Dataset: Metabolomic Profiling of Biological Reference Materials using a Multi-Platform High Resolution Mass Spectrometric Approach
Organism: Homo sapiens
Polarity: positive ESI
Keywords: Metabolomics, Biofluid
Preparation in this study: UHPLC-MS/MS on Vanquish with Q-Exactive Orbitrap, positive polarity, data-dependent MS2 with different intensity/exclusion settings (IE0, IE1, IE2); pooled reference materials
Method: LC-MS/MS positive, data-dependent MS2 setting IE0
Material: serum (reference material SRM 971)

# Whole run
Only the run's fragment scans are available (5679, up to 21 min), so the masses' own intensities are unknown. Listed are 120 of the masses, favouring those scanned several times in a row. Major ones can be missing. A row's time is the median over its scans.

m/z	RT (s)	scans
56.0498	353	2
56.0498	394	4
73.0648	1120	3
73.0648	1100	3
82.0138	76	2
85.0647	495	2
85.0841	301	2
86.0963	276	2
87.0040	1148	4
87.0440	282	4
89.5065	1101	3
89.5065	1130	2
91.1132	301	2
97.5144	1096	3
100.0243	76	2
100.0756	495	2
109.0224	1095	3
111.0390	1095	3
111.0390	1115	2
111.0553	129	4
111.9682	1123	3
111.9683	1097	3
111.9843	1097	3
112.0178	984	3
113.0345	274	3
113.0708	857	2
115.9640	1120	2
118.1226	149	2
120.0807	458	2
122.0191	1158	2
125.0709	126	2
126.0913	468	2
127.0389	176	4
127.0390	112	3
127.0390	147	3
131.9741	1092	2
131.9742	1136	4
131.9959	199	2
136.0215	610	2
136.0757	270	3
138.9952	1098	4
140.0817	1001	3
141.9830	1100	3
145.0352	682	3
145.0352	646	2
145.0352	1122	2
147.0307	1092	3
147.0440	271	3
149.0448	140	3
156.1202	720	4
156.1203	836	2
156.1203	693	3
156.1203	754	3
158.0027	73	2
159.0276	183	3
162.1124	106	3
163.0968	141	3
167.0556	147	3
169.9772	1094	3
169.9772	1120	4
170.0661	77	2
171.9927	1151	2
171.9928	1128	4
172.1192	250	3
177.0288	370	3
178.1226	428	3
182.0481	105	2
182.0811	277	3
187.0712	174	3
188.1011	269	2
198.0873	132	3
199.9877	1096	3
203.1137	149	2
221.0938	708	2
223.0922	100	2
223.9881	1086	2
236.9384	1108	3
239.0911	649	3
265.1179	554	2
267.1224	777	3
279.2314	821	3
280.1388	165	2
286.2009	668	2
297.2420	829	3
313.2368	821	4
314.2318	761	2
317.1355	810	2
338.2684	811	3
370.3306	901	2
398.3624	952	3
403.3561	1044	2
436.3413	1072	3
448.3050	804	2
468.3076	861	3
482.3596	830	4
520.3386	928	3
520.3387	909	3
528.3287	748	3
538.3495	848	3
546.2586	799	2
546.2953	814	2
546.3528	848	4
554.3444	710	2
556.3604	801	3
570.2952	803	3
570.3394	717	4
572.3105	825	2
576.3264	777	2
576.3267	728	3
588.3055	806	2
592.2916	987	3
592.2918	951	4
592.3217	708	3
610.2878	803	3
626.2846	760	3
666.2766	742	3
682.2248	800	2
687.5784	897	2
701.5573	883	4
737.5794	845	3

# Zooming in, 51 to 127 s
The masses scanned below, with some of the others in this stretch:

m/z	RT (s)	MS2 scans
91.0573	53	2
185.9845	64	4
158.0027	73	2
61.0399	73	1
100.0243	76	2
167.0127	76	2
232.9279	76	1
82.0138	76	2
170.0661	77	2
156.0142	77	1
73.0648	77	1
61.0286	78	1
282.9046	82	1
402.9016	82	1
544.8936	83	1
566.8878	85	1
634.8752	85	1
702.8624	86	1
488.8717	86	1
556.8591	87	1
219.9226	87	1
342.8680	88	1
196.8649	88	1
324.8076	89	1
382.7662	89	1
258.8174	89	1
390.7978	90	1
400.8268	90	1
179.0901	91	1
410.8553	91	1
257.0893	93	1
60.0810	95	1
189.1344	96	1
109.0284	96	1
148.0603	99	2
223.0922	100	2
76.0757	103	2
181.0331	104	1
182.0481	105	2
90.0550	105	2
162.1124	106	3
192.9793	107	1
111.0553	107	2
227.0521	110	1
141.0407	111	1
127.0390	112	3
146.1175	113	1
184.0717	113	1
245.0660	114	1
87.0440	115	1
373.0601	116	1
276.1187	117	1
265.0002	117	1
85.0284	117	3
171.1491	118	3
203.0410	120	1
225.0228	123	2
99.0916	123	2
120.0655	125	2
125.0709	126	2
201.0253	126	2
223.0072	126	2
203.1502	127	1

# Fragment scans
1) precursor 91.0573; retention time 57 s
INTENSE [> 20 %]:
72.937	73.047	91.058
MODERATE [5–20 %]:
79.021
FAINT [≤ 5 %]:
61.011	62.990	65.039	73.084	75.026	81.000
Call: Precursor loses H2O to 73.047.

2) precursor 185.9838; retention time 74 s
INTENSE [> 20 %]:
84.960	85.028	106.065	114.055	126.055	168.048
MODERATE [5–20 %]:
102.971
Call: Not annotated.

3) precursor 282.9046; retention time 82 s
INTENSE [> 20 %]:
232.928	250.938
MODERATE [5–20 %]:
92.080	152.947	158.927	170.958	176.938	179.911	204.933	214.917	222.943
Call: Reads as inorganic or metal-containing ion. Estimated probability 0.80.

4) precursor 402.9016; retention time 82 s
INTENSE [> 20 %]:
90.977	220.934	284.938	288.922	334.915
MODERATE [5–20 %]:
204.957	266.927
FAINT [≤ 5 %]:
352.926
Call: Reads as inorganic or metal-containing ion. Estimated probability 0.80.

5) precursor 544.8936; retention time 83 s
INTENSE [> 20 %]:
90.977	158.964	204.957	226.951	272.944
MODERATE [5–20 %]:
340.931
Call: Reads as inorganic or metal-containing ion. Estimated probability 0.80.

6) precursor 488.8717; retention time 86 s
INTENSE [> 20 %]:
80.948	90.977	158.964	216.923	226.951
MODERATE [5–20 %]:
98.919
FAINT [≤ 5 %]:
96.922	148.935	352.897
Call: Reads as inorganic or metal-containing ion. Estimated probability 0.80.

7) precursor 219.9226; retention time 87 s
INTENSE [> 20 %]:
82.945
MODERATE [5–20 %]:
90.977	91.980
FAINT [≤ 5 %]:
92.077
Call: Reads as inorganic or metal-containing ion. Estimated probability 0.65.

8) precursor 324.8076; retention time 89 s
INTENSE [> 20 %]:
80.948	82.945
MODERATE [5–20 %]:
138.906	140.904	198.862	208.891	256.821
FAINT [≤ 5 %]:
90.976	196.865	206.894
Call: Reads as inorganic or metal-containing ion. Estimated probability 0.80.

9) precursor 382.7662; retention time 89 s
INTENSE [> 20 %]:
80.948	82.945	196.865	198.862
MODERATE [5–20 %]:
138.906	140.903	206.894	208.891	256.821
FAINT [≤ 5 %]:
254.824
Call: Reads as inorganic or metal-containing ion. Estimated probability 0.80.

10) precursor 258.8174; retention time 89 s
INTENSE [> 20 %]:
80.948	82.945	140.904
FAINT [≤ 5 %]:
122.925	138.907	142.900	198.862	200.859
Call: Reads as inorganic or metal-containing ion. Estimated probability 0.80.

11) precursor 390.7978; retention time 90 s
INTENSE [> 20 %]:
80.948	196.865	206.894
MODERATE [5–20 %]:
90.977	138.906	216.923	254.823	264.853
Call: Reads as inorganic or metal-containing ion. Estimated probability 0.80.

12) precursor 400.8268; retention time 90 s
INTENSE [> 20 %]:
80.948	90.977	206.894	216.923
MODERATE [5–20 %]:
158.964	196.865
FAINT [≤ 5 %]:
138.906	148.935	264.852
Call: Reads as inorganic or metal-containing ion. Estimated probability 0.80.

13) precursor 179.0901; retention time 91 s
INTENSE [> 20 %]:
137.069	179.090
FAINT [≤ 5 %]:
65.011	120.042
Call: Ion formula probably C6H12N4NaO+. Estimated probability 0.78.
Peaks:
- 137.069 C5H10N2NaO+ (CH2N2 lost)
- 179.090 precursor

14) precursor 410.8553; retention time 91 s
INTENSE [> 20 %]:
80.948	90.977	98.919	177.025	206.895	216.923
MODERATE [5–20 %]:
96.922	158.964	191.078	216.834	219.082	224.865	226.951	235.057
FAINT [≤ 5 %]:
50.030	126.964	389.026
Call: Reads as inorganic or metal-containing ion. Estimated probability 0.65.

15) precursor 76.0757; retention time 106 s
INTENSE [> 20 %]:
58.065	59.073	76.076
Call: Best structure, with high confidence: Trimethylamine N-oxide, C[N+](C)(C)[O-] (C3H9NO, [M+H]+). Estimated probability 0.90. Class: Organonitrogen compounds.
Peaks:
- 58.065 C3H8N+ (H2O lost)
- 76.076 precursor
Structure candidates for C3H9NO [M+H]+, most likely first:
- 0.90 Trimethylamine N-oxide, C[N+](C)(C)[O-]
- 0.10 something else

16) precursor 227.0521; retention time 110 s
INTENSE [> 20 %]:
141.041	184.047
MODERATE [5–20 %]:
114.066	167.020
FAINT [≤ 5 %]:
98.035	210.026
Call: Ion formula probably C8H12NaO6+. Another ion of the same compound would help confirm this.

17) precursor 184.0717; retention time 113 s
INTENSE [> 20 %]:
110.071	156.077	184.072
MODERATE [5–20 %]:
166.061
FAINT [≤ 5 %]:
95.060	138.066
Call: Likely 2-formamido-3-(1H-imidazol-5-yl)propanoic acid, O=CNC(Cc1cnc[nH]1)C(=O)O (C7H9N3O3, [M+H]+). Estimated probability 0.75. Class: Carboxylic acids and derivatives.
Peaks:
- 110.071 C5H8N3+ histidine immonium
- 138.066 C6H8N3O+ (CH2O2 lost)
- 156.077 C6H10N3O2+ (CO lost)
- 166.061 C7H8N3O2+ (H2O lost)
- 184.072 precursor
Structure candidates for C7H9N3O3 [M+H]+, most likely first:
- 0.75 2-formamido-3-(1H-imidazol-5-yl)propanoic acid, O=CNC(Cc1cnc[nH]1)C(=O)O
- 0.25 something else

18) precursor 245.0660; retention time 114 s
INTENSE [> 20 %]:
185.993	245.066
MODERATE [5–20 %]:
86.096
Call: Ion formula probably C7H15N2NaO4P+. Estimated probability 0.54.
Peaks:
- 86.096 C5H12N+
- 185.993 C4H6NNaO4P+ (C3H9N lost)
- 245.066 precursor
Structure candidates for C7H15N2O4P [M+Na]+, most likely first:
- 0.15 C[N+](C)(C)CCOP(=O)([O-])OCC#N (in silico)
- 0.85 something else

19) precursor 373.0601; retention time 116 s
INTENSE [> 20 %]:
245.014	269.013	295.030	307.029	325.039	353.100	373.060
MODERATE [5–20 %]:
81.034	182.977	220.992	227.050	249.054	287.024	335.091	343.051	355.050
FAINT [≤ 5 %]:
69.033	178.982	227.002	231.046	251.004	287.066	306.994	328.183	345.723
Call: Precursor loses H2O to 355.050. By mass alone: 81.034 C5H5O+.

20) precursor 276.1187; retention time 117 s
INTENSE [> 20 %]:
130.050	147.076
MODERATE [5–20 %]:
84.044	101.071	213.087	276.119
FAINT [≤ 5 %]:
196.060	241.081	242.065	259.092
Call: Putatively gamma-Glutamylglutamine (C10H17N3O6, [M+H]+): N=C(O)CCC(N=C(O)CCC(N)C(=O)O)C(=O)O The isomer Glu-Gln (NC(=O)CCC(NC(=O)C(N)CCC(=O)O)C(=O)O) fits about as well. Compound class: Organic acids and derivatives > Carboxylic acids and derivatives.
Peaks:
- 84.044 C4H6NO+
- 101.071 C4H9N2O+
- 130.050 C5H8NO3+
- 147.076 C5H11N2O3+
- 196.060 C9H10NO4+
- 213.087 C9H13N2O4+ (CH5NO2 lost)
- 241.081 C10H13N2O5+ (H2O + NH3 lost)
- 259.092 C10H15N2O6+ (NH3 lost)
- 276.119 precursor

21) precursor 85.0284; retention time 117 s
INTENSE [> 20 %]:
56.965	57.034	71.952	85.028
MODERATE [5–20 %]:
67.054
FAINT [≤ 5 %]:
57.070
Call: Ion formula C4H5O2+; adduct and structure open. Possibly formed in the source.

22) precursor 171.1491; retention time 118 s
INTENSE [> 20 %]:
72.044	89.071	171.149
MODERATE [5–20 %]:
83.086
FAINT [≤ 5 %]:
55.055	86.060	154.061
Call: Likely formula C9H18N2O ([M+H]+, ion C9H19N2O+). Estimated probability 0.90.
Peaks:
- 55.055 C4H7+
- 72.044 C3H6NO+ (C6H13N lost)
- 83.086 C6H11+ (C3H8N2O lost)
- 89.071 C3H9N2O+ (C6H10 lost)
- 171.149 precursor
Structure candidates for C9H18N2O [M+H]+, most likely first:
- 0.28 3-Cyclohexyl-1,1-dimethylurea, CN(C)C(=O)NC1CCCCC1
- 0.72 something else

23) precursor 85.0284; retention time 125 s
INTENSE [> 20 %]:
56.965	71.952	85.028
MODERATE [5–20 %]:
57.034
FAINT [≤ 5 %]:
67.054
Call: Likely formula C4H4O2 ([M+H]+, ion C4H5O2+).

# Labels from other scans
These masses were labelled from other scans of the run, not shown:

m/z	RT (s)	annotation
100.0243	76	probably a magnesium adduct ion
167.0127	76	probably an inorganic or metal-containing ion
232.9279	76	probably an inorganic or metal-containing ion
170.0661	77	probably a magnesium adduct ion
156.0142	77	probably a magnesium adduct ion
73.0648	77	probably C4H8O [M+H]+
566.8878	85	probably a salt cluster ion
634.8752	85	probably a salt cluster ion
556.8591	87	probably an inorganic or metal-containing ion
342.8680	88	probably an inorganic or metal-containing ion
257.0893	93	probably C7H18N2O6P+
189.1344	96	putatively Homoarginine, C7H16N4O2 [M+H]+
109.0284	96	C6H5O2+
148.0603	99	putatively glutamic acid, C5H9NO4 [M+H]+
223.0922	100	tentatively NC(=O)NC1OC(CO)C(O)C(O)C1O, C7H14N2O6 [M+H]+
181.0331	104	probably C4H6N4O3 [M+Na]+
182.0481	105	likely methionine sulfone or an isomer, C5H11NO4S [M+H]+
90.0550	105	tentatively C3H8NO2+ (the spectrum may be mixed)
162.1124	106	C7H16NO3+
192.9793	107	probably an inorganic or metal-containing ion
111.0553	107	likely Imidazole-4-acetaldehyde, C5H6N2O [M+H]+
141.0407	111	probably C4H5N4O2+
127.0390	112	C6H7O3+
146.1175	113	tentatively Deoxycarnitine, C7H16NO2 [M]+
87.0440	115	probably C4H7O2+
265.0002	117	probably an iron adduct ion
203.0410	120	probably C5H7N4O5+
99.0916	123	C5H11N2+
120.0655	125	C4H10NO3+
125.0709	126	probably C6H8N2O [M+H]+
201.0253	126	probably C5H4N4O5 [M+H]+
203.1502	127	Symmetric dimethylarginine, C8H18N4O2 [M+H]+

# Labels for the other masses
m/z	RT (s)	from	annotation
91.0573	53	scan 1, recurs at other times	unlabelled (perhaps background, or a peak's tail)
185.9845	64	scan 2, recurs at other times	unlabelled (perhaps background, or a peak's tail)
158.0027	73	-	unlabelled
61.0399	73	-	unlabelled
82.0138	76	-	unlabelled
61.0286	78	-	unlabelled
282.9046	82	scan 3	probably an inorganic or metal-containing ion
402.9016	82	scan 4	probably an inorganic or metal-containing ion
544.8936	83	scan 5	probably an inorganic or metal-containing ion
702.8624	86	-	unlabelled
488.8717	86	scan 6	probably an inorganic or metal-containing ion
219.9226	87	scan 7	probably an inorganic or metal-containing ion
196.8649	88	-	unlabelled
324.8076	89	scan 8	probably an inorganic or metal-containing ion
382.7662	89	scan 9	probably an inorganic or metal-containing ion
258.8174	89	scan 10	probably an inorganic or metal-containing ion
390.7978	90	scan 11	probably an inorganic or metal-containing ion
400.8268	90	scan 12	probably an inorganic or metal-containing ion
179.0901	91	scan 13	tentatively C6H12N4NaO+
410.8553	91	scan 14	probably an inorganic or metal-containing ion
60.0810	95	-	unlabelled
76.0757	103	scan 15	Trimethylamine N-oxide, C3H9NO [M+H]+
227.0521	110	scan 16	tentatively C8H12NaO6+
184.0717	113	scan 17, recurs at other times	likely 2-formamido-3-(1H-imidazol-5-yl)propanoic acid, C7H9N3O3 [M+H]+ (perhaps background, or a peak's tail)
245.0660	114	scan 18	tentatively C7H15N2NaO4P+
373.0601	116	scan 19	unlabelled
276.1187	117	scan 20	putatively gamma-Glutamylglutamine or an isomer, C10H17N3O6 [M+H]+
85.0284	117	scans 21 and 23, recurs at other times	probably C4H4O2 [M+H]+ (perhaps background, or a peak's tail)
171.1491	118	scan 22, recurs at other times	probably C9H18N2O [M+H]+ (perhaps background, or a peak's tail)
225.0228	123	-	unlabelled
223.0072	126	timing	probably [M+Na]+ of the molecule that gives 201.0253 (C5H4N4O5)

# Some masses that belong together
- At 126 s, 2 masses probably come from one molecule, C5H4N4O5: 201.0253 [M+H]+ and 223.0072 [M+Na]+.